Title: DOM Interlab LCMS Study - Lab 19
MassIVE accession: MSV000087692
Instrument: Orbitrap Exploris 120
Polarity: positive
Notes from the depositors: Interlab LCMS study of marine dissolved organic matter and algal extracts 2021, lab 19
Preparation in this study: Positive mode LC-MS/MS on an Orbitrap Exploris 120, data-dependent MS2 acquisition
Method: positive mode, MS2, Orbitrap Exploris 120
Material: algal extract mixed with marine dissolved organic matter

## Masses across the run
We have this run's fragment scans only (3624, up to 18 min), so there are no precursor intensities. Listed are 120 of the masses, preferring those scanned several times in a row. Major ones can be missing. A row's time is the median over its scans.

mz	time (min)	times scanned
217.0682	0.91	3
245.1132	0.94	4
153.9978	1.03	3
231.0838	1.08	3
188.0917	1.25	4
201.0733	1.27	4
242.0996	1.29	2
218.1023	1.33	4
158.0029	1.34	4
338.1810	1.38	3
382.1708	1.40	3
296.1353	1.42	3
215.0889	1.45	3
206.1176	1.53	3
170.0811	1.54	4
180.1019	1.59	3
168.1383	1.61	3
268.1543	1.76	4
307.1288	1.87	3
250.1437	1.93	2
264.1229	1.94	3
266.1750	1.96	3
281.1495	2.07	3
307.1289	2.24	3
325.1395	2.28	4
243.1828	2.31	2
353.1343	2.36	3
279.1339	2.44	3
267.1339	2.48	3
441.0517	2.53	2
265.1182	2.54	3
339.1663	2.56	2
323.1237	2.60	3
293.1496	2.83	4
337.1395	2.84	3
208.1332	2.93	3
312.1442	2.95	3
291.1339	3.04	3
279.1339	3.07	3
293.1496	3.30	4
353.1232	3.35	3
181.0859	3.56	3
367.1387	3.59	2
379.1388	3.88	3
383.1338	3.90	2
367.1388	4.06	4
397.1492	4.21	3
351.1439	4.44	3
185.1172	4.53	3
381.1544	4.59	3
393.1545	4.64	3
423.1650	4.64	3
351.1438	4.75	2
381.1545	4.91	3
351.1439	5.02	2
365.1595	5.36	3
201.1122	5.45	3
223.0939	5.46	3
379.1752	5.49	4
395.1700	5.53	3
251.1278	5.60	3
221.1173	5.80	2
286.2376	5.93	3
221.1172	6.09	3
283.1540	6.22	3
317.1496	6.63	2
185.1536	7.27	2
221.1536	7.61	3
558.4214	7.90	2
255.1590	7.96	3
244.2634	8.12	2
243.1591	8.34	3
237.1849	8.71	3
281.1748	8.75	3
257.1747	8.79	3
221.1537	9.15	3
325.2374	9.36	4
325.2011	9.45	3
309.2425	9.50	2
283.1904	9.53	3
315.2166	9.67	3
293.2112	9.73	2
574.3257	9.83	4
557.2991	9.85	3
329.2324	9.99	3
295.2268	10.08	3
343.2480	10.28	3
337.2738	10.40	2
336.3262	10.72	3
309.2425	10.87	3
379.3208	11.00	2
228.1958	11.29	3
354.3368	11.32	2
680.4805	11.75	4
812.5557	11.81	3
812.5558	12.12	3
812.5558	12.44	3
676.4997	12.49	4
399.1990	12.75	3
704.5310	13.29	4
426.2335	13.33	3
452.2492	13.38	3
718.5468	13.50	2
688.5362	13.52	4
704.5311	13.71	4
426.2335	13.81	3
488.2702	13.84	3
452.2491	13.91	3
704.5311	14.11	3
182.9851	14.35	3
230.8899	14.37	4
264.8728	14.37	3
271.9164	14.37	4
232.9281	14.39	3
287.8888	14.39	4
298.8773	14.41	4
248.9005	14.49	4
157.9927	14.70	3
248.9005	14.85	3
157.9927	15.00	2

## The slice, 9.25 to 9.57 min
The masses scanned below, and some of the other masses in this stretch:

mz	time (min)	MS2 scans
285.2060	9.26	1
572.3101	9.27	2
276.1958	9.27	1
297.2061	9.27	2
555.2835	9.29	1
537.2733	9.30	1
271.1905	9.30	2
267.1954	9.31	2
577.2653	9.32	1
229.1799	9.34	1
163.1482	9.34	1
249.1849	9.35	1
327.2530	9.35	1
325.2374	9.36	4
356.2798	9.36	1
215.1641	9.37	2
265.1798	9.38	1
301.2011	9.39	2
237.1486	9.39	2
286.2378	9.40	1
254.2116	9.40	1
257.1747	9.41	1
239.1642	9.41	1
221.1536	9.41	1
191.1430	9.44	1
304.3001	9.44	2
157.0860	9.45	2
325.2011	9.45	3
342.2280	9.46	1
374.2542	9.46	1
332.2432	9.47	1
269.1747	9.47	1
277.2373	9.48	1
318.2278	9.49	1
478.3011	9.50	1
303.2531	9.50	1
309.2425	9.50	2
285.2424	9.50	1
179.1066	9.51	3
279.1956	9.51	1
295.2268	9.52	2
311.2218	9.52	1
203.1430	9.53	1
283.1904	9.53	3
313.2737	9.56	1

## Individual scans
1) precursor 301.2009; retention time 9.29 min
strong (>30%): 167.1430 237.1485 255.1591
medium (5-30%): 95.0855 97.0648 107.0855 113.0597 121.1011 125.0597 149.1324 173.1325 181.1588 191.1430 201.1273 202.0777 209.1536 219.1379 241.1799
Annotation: Ion C16H29O5+, likely [M+H]+ of C16H28O5; structure open. (p = 0.87).
Fragment ions:
- 255.1591 = C14H23O4+
- 241.1799 = C14H25O3+
- 237.1485 = C14H21O3+
- 219.1379 = C14H19O2+
- 209.1536 = C13H21O2+
- 201.1273 = C14H17O+
- 191.1430 = C13H19O+
- 181.1588 = C12H21O+
- 173.1325 = C13H17+
- 167.1430 = C11H19O+
- 149.1324 = C11H17+
- 125.0597 = C7H9O2+
- 113.0597 = C6H9O2+
- 107.0855 = C8H11+
- 97.0648 = C6H9O+
- 95.0855 = C7H11+

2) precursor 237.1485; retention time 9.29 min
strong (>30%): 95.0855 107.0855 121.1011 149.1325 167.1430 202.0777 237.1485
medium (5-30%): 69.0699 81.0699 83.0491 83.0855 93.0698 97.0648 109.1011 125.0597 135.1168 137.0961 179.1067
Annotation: Ion formula C14H21O3+; adduct and structure open. (p = 1.00).
Fragment ions:
- 237.1485 = precursor
- 179.1067 = C11H15O2+
- 167.1430 = C11H19O+
- 149.1325 = C11H17+
- 135.1168 = C10H15+
- 125.0597 = C7H9O2+
- 109.1011 = C8H13+
- 107.0855 = C8H11+
- 97.0648 = C6H9O+
- 95.0855 = C7H11+
- 93.0698 = C7H9+
- 83.0855 = C6H11+
- 83.0491 = C5H7O+
- 81.0699 = C6H9+
- 69.0699 = C5H9+

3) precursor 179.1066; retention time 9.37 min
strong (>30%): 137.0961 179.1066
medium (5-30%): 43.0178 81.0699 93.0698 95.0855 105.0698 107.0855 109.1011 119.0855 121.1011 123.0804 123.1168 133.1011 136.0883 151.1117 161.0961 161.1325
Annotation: Ion formula C11H15O2+; adduct and structure open. (p = 1.00). Likely class: Organooxygen compounds.
Fragment ions:
- 179.1066 = precursor
- 161.0961 = C11H13O+
- 151.1117 = C10H15O+
- 136.0883 = C9H12O+•
- 133.1011 = C10H13+
- 119.0855 = C9H11+
- 109.1011 = C8H13+
- 107.0855 = C8H11+
- 105.0698 = C8H9+
- 95.0855 = C7H11+
- 93.0698 = C7H9+
- 81.0699 = C6H9+
- 43.0178 = C2H3O+

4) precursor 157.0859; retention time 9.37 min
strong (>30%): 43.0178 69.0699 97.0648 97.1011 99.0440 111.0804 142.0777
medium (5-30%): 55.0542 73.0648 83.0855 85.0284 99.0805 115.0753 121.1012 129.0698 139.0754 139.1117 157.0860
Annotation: Ion formula C8H13O3+; adduct and structure open. (p = 1.00).
Fragment ions:
- 157.0860 = precursor
- 139.0754 = C8H11O2+
- 115.0753 = C6H11O2+
- 111.0804 = C7H11O+
- 99.0805 = C6H11O+
- 99.0440 = C5H7O2+
- 97.0648 = C6H9O+
- 85.0284 = C4H5O2+
- 83.0855 = C6H11+
- 73.0648 = C4H9O+
- 69.0699 = C5H9+
- 55.0542 = C4H7+
- 43.0178 = C2H3O+

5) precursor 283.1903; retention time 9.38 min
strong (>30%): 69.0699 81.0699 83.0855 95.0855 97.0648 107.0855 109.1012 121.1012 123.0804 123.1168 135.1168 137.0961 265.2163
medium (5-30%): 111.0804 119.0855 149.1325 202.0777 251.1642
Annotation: Ion formula C16H27O4+; adduct and structure open. (p = 0.99).
Fragment ions:
- 251.1642 = C15H23O3+
- 149.1325 = C11H17+
- 135.1168 = C10H15+
- 119.0855 = C9H11+
- 111.0804 = C7H11O+
- 109.1012 = C8H13+
- 107.0855 = C8H11+
- 97.0648 = C6H9O+
- 95.0855 = C7H11+
- 83.0855 = C6H11+
- 81.0699 = C6H9+
- 69.0699 = C5H9+

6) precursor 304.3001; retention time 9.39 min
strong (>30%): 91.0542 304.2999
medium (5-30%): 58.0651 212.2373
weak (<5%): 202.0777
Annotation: Benzododecinium, CCCCCCCCCCCC[N+](C)(C)Cc1ccccc1 or a close isomer (C21H38N, [M]+). (p = 0.97).
Fragment ions:
- 304.2999 = precursor
- 212.2373 = C14H30N+
- 91.0542 = C7H7+
- 58.0651 = C3H8N+

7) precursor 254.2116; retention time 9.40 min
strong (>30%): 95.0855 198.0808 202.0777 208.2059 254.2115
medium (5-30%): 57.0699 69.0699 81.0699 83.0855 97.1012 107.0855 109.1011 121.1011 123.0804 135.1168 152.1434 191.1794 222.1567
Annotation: Tentative composition C15H28NO2+. (p = 0.81).
Fragment ions:
- 254.2115 = precursor
- 208.2059 = C14H26N+
- 191.1794 = C14H23+
- 152.1434 = C10H18N+
- 135.1168 = C10H15+
- 109.1011 = C8H13+
- 107.0855 = C8H11+
- 97.1012 = C7H13+
- 95.0855 = C7H11+
- 83.0855 = C6H11+
- 81.0699 = C6H9+
- 69.0699 = C5H9+
- 57.0699 = C4H9+

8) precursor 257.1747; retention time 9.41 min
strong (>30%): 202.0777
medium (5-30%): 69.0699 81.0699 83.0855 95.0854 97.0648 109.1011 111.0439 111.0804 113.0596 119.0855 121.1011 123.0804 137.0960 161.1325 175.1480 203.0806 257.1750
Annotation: Ion C14H25O4+, likely [M+H]+ of C14H24O4; structure open. (p = 0.93).
Fragment ions:
- 257.1750 = precursor
- 175.1480 = C13H19+
- 161.1325 = C12H17+
- 119.0855 = C9H11+
- 113.0596 = C6H9O2+
- 111.0804 = C7H11O+
- 111.0439 = C6H7O2+
- 109.1011 = C8H13+
- 97.0648 = C6H9O+
- 95.0854 = C7H11+
- 83.0855 = C6H11+
- 81.0699 = C6H9+
- 69.0699 = C5H9+

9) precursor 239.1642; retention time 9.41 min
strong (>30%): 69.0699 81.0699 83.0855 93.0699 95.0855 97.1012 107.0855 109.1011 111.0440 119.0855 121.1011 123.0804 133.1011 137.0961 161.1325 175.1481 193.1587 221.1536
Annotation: Ion formula C14H23O3+; adduct and structure open. (p = 1.00).
Fragment ions:
- 221.1536 = C14H21O2+
- 193.1587 = C13H21O+
- 175.1481 = C13H19+
- 161.1325 = C12H17+
- 133.1011 = C10H13+
- 119.0855 = C9H11+
- 111.0440 = C6H7O2+
- 109.1011 = C8H13+
- 107.0855 = C8H11+
- 97.1012 = C7H13+
- 95.0855 = C7H11+
- 93.0699 = C7H9+
- 83.0855 = C6H11+
- 81.0699 = C6H9+
- 69.0699 = C5H9+

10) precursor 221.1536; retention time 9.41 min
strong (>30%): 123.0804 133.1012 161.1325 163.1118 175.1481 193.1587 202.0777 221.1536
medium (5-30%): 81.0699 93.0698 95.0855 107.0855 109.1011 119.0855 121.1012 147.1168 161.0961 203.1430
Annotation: Appears at about the same time as scan 8, and the two masses fit one molecule, C14H24O4, as [M+H]+ there and [M+H-2H2O]+ here. The ion is then C14H21O2+.
Fragment ions:
- 221.1536 = precursor
- 203.1430 = C14H19O+
- 193.1587 = C13H21O+
- 175.1481 = C13H19+
- 163.1118 = C11H15O+
- 161.1325 = C12H17+
- 161.0961 = C11H13O+
- 147.1168 = C11H15+
- 133.1012 = C10H13+
- 119.0855 = C9H11+
- 109.1011 = C8H13+
- 107.0855 = C8H11+
- 95.0855 = C7H11+
- 93.0698 = C7H9+
- 81.0699 = C6H9+

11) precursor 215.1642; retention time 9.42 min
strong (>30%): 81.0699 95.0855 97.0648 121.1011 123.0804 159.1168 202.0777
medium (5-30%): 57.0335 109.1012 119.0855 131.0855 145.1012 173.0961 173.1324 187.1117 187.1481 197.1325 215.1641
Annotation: Ion C12H23O3+, likely [M+H]+ of C12H22O3; structure open. (p = 0.97).
Fragment ions:
- 215.1641 = precursor
- 145.1012 = C11H13+
- 131.0855 = C10H11+
- 119.0855 = C9H11+
- 109.1012 = C8H13+
- 97.0648 = C6H9O+
- 95.0855 = C7H11+
- 81.0699 = C6H9+
- 57.0335 = C3H5O+

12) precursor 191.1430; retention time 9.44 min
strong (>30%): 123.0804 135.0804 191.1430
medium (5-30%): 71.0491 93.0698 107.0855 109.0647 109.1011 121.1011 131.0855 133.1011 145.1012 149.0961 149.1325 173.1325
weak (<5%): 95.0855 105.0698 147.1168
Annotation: Ion formula C13H19O+; adduct and structure open. (p = 1.00).
Fragment ions:
- 191.1430 = precursor
- 173.1325 = C13H17+
- 149.1325 = C11H17+
- 149.0961 = C10H13O+
- 147.1168 = C11H15+
- 145.1012 = C11H13+
- 135.0804 = C9H11O+
- 133.1011 = C10H13+
- 131.0855 = C10H11+
- 109.1011 = C8H13+
- 109.0647 = C7H9O+
- 107.0855 = C8H11+
- 105.0698 = C8H9+
- 95.0855 = C7H11+
- 93.0698 = C7H9+
- 71.0491 = C4H7O+
Possible structures (probability):
- 4-(2,6,6-trimethylcyclohex-2-en-1-ylidene)but-3-en-2-one, CC(=O)C=C=C1C(C)=CCCC1(C)C as [M+H]+, p=13%
- hydroxy-beta-ionone, CC(=O)C=CC1=C(C)CC(O)CC1(C)C as [M+H-H2O]+, p=6%
- something else, p=81%

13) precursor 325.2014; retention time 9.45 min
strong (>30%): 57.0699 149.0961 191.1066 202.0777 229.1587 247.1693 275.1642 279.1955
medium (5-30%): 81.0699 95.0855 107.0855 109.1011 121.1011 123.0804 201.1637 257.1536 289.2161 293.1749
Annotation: Ion formula C18H29O5+; adduct and structure open. (p = 0.99).
Fragment ions:
- 293.1749 = C17H25O4+
- 279.1955 = C17H27O3+
- 275.1642 = C17H23O3+
- 257.1536 = C17H21O2+
- 247.1693 = C16H23O2+
- 229.1587 = C16H21O+
- 201.1637 = C15H21+
- 191.1066 = C12H15O2+
- 149.0961 = C10H13O+
- 109.1011 = C8H13+
- 107.0855 = C8H11+
- 95.0855 = C7H11+
- 81.0699 = C6H9+
- 57.0699 = C4H9+

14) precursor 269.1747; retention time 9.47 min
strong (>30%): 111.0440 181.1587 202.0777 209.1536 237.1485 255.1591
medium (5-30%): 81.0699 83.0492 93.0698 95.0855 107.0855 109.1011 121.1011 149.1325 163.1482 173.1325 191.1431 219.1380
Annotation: Ion formula C15H25O4+; adduct and structure open. (p = 1.00).
Fragment ions:
- 255.1591 = C14H23O4+
- 237.1485 = C14H21O3+
- 219.1380 = C14H19O2+
- 209.1536 = C13H21O2+
- 191.1431 = C13H19O+
- 181.1587 = C12H21O+
- 173.1325 = C13H17+
- 163.1482 = C12H19+
- 149.1325 = C11H17+
- 111.0440 = C6H7O2+
- 109.1011 = C8H13+
- 107.0855 = C8H11+
- 95.0855 = C7H11+
- 93.0698 = C7H9+
- 83.0492 = C5H7O+
- 81.0699 = C6H9+

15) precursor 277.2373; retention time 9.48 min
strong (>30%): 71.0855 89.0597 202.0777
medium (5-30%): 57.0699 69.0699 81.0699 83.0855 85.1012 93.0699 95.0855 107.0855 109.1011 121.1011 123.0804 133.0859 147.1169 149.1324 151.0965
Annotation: Tentatively 2-[2-(2-nonoxyethoxy)ethoxy]ethanol, CCCCCCCCCOCCOCCOCCO (C15H32O4, [M+H]+). (p = 0.55). Likely class: Organooxygen compounds.
Fragment ions:
- 151.0965 = C6H15O4+
- 149.1324 = C11H17+
- 147.1169 = C11H15+
- 109.1011 = C8H13+
- 107.0855 = C8H11+
- 95.0855 = C7H11+
- 93.0699 = C7H9+
- 85.1012 = C6H13+
- 83.0855 = C6H11+
- 81.0699 = C6H9+
- 71.0855 = C5H11+
- 69.0699 = C5H9+
- 57.0699 = C4H9+
Possible structures for C15H32O4 [M+H]+ (probability):
- 2-[2-(2-nonoxyethoxy)ethoxy]ethanol, CCCCCCCCCOCCOCCOCCO, p=55%
- something else, p=45%

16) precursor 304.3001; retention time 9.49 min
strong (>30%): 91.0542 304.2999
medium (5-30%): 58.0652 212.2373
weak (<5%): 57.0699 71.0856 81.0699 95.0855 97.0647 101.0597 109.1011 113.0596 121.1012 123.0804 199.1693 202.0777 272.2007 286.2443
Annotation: Benzododecinium, CCCCCCCCCCCC[N+](C)(C)Cc1ccccc1 or a close isomer (C21H38N, [M]+). (p = 0.93). Likely class: Benzene and substituted derivatives.
Fragment ions:
- 304.2999 = precursor
- 212.2373 = C14H30N+
- 91.0542 = C7H7+
- 58.0652 = C3H8N+

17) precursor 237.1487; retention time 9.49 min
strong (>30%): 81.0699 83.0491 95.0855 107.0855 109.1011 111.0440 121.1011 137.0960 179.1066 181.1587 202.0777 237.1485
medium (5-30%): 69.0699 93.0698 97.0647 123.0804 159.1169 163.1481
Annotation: Ion formula C14H21O3+; adduct and structure open. (p = 1.00).
Fragment ions:
- 237.1485 = precursor
- 181.1587 = C12H21O+
- 179.1066 = C11H15O2+
- 163.1481 = C12H19+
- 159.1169 = C12H15+
- 111.0440 = C6H7O2+
- 109.1011 = C8H13+
- 107.0855 = C8H11+
- 97.0647 = C6H9O+
- 95.0855 = C7H11+
- 93.0698 = C7H9+
- 83.0491 = C5H7O+
- 81.0699 = C6H9+
- 69.0699 = C5H9+

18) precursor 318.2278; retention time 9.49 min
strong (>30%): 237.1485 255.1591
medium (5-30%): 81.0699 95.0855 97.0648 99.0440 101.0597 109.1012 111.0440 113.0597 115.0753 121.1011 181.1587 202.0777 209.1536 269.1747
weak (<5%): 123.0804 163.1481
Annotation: Ion C16H32NO5+, likely [M+NH4]+ of C16H28O5; structure open. (p = 0.95).
Fragment ions:
- 269.1747 = C15H25O4+
- 255.1591 = C14H23O4+
- 237.1485 = C14H21O3+
- 209.1536 = C13H21O2+
- 181.1587 = C12H21O+
- 163.1481 = C12H19+
- 115.0753 = C6H11O2+
- 113.0597 = C6H9O2+
- 111.0440 = C6H7O2+
- 109.1012 = C8H13+
- 101.0597 = C5H9O2+
- 99.0440 = C5H7O2+
- 97.0648 = C6H9O+
- 95.0855 = C7H11+
- 81.0699 = C6H9+

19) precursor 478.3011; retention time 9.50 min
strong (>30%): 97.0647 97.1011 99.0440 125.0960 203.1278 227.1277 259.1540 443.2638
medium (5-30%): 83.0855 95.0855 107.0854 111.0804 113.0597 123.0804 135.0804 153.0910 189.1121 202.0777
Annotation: Tentative composition C23H44NO9+.
Fragment ions:
- 443.2638 = C23H39O8+
- 259.1540 = C13H23O5+
- 227.1277 = C12H19O4+
- 203.1278 = C10H19O4+
- 189.1121 = C9H17O4+
- 153.0910 = C9H13O2+
- 135.0804 = C9H11O+
- 125.0960 = C8H13O+
- 113.0597 = C6H9O2+
- 111.0804 = C7H11O+
- 107.0854 = C8H11+
- 99.0440 = C5H7O2+
- 97.1011 = C7H13+
- 97.0647 = C6H9O+
- 95.0855 = C7H11+
- 83.0855 = C6H11+

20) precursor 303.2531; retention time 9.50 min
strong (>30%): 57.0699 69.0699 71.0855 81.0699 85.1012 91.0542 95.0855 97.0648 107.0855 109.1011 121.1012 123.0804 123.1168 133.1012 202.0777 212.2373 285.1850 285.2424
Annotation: Ion C17H35O4+, likely [M+H]+ of C17H34O4; structure open. (p = 0.99).
Fragment ions:
- 285.2424 = C17H33O3+
- 133.1012 = C10H13+
- 109.1011 = C8H13+
- 107.0855 = C8H11+
- 97.0648 = C6H9O+
- 95.0855 = C7H11+
- 91.0542 = C7H7+
- 85.1012 = C6H13+
- 81.0699 = C6H9+
- 71.0855 = C5H11+
- 69.0699 = C5H9+
- 57.0699 = C4H9+

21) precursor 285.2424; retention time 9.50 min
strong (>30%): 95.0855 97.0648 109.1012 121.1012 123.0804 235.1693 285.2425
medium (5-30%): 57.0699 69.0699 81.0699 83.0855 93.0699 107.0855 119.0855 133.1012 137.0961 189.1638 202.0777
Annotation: Comes out with scan 20, and the two masses fit one molecule, C17H34O4, as [M+H]+ there and [M+H-H2O]+ here. That would make the ion C17H33O3+.
Fragment ions:
- 285.2425 = precursor
- 189.1638 = C14H21+
- 133.1012 = C10H13+
- 119.0855 = C9H11+
- 109.1012 = C8H13+
- 107.0855 = C8H11+
- 97.0648 = C6H9O+
- 95.0855 = C7H11+
- 93.0699 = C7H9+
- 83.0855 = C6H11+
- 81.0699 = C6H9+
- 69.0699 = C5H9+
- 57.0699 = C4H9+

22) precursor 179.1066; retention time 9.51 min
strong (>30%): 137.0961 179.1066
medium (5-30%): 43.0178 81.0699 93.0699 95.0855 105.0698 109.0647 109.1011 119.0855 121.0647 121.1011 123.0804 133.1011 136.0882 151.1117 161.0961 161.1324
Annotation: Ion formula C11H15O2+; adduct and structure open. (p = 1.00).
Fragment ions:
- 179.1066 = precursor
- 161.0961 = C11H13O+
- 151.1117 = C10H15O+
- 136.0882 = C9H12O+•
- 133.1011 = C10H13+
- 121.0647 = C8H9O+
- 119.0855 = C9H11+
- 109.1011 = C8H13+
- 109.0647 = C7H9O+
- 105.0698 = C8H9+
- 95.0855 = C7H11+
- 93.0699 = C7H9+
- 81.0699 = C6H9+
- 43.0178 = C2H3O+

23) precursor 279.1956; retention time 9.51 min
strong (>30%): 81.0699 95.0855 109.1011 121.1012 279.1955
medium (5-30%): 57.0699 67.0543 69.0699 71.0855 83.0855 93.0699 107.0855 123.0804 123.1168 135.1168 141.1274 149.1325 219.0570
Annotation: Ion formula C17H27O3+; adduct and structure open. (p = 1.00).
Fragment ions:
- 279.1955 = precursor
- 149.1325 = C11H17+
- 141.1274 = C9H17O+
- 135.1168 = C10H15+
- 109.1011 = C8H13+
- 107.0855 = C8H11+
- 95.0855 = C7H11+
- 93.0699 = C7H9+
- 83.0855 = C6H11+
- 81.0699 = C6H9+
- 71.0855 = C5H11+
- 69.0699 = C5H9+
- 67.0543 = C5H7+
- 57.0699 = C4H9+

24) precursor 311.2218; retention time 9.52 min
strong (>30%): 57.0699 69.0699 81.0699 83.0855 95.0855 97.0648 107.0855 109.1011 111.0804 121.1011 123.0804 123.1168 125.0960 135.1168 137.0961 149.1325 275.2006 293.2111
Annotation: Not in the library, but it fragments like FA 18:2;O offset by +13.9793 = +O -H2. Likely C18H30O4, observed as [M+H]+. The scaffold is a hypothesis.
Fragment ions:
- 293.2111 = C18H29O3+
- 275.2006 = C18H27O2+
- 149.1325 = C11H17+
- 135.1168 = C10H15+
- 125.0960 = C8H13O+
- 111.0804 = C7H11O+
- 109.1011 = C8H13+
- 107.0855 = C8H11+
- 97.0648 = C6H9O+
- 95.0855 = C7H11+
- 83.0855 = C6H11+
- 81.0699 = C6H9+
- 69.0699 = C5H9+
- 57.0699 = C4H9+

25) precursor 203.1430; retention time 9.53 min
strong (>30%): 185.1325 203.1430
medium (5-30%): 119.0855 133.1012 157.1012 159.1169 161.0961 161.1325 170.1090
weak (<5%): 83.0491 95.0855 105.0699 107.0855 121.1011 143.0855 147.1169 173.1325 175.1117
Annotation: Ion formula C14H19O+; adduct and structure open. (p = 1.00).
Fragment ions:
- 203.1430 = precursor
- 185.1325 = C14H17+
- 175.1117 = C12H15O+
- 173.1325 = C13H17+
- 170.1090 = C13H14+•
- 161.1325 = C12H17+
- 161.0961 = C11H13O+
- 159.1169 = C12H15+
- 157.1012 = C12H13+
- 147.1169 = C11H15+
- 143.0855 = C11H11+
- 133.1012 = C10H13+
- 119.0855 = C9H11+
- 107.0855 = C8H11+
- 105.0699 = C8H9+
- 95.0855 = C7H11+
- 83.0491 = C5H7O+

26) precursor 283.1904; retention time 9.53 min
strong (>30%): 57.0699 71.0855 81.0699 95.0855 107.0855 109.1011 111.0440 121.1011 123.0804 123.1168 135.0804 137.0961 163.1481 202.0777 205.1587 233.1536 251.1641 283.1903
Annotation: Ion formula C16H27O4+; adduct and structure open. (p = 1.00).
Fragment ions:
- 283.1903 = precursor
- 251.1641 = C15H23O3+
- 233.1536 = C15H21O2+
- 205.1587 = C14H21O+
- 163.1481 = C12H19+
- 135.0804 = C9H11O+
- 111.0440 = C6H7O2+
- 109.1011 = C8H13+
- 107.0855 = C8H11+
- 95.0855 = C7H11+
- 81.0699 = C6H9+
- 71.0855 = C5H11+
- 57.0699 = C4H9+

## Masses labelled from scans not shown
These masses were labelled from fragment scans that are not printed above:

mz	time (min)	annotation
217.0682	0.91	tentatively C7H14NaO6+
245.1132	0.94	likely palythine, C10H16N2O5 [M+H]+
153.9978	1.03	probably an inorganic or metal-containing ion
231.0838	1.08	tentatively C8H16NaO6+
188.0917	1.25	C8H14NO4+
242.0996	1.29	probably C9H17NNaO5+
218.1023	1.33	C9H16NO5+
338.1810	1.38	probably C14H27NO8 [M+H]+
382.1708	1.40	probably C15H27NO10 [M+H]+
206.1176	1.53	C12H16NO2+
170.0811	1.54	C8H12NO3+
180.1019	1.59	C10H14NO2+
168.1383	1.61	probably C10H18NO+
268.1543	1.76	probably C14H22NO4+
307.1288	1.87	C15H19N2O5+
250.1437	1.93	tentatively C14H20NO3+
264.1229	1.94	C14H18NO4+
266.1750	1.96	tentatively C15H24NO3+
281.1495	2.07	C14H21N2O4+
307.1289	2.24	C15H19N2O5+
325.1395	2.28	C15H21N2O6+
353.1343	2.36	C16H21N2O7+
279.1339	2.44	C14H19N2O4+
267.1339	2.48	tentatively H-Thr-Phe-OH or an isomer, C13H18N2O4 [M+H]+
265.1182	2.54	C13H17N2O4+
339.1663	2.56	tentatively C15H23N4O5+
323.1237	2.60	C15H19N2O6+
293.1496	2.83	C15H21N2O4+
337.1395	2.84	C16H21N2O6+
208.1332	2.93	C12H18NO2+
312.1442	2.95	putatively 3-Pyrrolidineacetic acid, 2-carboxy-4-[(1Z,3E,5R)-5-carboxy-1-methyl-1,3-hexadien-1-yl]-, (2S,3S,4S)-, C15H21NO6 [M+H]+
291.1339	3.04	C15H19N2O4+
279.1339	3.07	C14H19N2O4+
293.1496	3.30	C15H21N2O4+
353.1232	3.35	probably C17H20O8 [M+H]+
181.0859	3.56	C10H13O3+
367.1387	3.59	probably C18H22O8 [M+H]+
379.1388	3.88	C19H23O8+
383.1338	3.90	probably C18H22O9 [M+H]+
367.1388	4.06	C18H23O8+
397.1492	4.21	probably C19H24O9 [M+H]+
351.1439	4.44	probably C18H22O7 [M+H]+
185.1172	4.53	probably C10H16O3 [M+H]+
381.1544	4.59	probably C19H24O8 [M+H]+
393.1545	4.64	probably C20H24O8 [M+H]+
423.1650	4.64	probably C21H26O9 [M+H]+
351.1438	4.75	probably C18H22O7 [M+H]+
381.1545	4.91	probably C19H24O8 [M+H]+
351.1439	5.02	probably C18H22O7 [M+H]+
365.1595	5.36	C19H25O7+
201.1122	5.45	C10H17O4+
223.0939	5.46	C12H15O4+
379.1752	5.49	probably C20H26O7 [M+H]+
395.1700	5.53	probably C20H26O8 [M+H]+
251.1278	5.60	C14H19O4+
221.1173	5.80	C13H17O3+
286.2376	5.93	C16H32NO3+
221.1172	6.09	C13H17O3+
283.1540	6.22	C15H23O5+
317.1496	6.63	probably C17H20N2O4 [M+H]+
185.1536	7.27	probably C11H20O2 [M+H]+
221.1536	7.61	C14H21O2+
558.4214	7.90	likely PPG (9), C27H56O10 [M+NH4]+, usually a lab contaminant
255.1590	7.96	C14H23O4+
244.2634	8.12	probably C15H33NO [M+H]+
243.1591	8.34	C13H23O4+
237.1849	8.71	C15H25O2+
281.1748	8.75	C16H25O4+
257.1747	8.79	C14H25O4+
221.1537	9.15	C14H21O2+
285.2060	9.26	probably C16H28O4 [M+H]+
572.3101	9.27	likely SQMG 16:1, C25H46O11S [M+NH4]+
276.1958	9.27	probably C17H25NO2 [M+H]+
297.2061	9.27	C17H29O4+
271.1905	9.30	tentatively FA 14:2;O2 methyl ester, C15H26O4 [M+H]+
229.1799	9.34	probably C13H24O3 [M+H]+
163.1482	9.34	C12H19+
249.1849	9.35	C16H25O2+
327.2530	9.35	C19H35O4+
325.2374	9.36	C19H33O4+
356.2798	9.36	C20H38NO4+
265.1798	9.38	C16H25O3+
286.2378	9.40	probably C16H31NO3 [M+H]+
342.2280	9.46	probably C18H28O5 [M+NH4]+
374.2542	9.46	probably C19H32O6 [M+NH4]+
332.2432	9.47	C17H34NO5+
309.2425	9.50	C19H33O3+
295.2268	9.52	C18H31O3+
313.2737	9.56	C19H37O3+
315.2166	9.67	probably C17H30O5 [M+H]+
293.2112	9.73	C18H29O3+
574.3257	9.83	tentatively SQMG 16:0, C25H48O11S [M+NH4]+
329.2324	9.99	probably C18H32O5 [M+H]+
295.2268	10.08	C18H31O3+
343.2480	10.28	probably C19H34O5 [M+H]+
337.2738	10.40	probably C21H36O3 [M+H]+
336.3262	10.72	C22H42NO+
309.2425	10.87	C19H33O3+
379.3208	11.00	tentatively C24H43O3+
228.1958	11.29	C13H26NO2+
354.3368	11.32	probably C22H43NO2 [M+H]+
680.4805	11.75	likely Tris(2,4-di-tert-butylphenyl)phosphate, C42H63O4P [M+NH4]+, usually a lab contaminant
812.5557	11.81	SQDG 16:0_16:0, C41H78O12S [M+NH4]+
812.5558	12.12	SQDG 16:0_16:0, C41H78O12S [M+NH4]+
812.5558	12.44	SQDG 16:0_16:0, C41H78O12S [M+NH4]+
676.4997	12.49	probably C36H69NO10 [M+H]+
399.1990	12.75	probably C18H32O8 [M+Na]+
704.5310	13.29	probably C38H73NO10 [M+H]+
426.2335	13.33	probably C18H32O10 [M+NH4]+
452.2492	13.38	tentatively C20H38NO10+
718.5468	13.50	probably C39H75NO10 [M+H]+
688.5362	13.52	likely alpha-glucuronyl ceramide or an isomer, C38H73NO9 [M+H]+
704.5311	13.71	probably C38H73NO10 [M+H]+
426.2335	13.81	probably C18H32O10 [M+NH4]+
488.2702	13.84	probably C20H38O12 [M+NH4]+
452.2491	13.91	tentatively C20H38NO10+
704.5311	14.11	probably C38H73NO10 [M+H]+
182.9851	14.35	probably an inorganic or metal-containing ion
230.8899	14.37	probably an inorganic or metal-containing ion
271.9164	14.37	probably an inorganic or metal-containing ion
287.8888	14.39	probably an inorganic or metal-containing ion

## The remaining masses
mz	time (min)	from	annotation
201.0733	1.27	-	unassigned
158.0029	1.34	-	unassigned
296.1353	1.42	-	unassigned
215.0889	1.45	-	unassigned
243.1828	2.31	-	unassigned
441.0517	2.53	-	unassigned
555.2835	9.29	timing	probably [M+H]+ of the molecule that gives 572.3101 (likely SQMG 16:1)
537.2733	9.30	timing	probably [M+H-H2O]+ of the molecule that gives 572.3101 (likely SQMG 16:1)
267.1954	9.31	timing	probably [M+H-H2O]+ of the molecule that gives 285.2060 (C16H28O4)
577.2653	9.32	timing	probably [M+Na]+ of the molecule that gives 572.3101 (likely SQMG 16:1)
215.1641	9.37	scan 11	probably C12H22O3 [M+H]+
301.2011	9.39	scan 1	probably C16H28O5 [M+H]+
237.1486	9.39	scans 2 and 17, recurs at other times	C14H21O3+ (perhaps background, or a peak's tail)
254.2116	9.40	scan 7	tentatively C15H28NO2+
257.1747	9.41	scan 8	probably C14H24O4 [M+H]+
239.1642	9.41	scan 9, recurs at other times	C14H23O3+ (perhaps background, or a peak's tail)
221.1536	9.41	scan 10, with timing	probably [M+H-2H2O]+ of the molecule that gives 257.1747 (C14H24O4)
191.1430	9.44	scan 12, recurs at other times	C13H19O+ (perhaps background, or a peak's tail)
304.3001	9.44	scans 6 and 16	Benzododecinium or an isomer, C21H38N [M]+, usually a lab contaminant
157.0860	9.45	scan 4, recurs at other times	C8H13O3+ (perhaps background, or a peak's tail)
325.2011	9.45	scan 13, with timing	probably [M+H]+ of the molecule that gives 342.2280 (C18H28O5)
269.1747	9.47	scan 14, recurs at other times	C15H25O4+ (perhaps background, or a peak's tail)
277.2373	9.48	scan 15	tentatively 2-[2-(2-nonoxyethoxy)ethoxy]ethanol, C15H32O4 [M+H]+, usually a lab contaminant
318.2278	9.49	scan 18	probably C16H28O5 [M+NH4]+
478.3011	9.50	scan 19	tentatively C23H44NO9+
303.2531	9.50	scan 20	probably C17H34O4 [M+H]+
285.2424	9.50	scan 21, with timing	probably [M+H-H2O]+ of the molecule that gives 303.2531 (C17H34O4)
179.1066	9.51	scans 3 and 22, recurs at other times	C11H15O2+ (perhaps background, or a peak's tail)
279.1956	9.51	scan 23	C17H27O3+
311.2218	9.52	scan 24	probably C18H30O4 [M+H]+
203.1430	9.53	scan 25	C14H19O+
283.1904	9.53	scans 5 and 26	C16H27O4+
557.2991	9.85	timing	probably [M+H]+ of the molecule that gives 574.3257 (tentatively SQMG 16:0)
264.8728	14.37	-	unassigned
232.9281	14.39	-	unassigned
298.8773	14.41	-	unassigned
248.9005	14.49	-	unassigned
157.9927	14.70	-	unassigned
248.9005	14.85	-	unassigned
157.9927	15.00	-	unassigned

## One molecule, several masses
- At 9.26 min, 2 masses probably come from one molecule, C16H28O4: 285.2060 [M+H]+ and 267.1954 [M+H-H2O]+.
- At 9.27 min, 4 masses probably come from one molecule, likely SQMG 16:1 (C25H46O11S): 572.3101 [M+NH4]+, 555.2835 [M+H]+, 577.2653 [M+Na]+ and 537.2733 [M+H-H2O]+.
- At 9.41 min, 2 masses probably come from one molecule, C14H24O4: 257.1747 [M+H]+ and 221.1536 [M+H-2H2O]+.
- At 9.46 min, 2 masses probably come from one molecule, C18H28O5: 342.2280 [M+NH4]+ and 325.2011 [M+H]+.
- At 9.50 min, 2 masses probably come from one molecule, C17H34O4: 303.2531 [M+H]+ and 285.2424 [M+H-H2O]+.
- At 9.83 min, 2 masses probably come from one molecule, tentatively SQMG 16:0 (C25H48O11S): 574.3257 [M+NH4]+ and 557.2991 [M+H]+.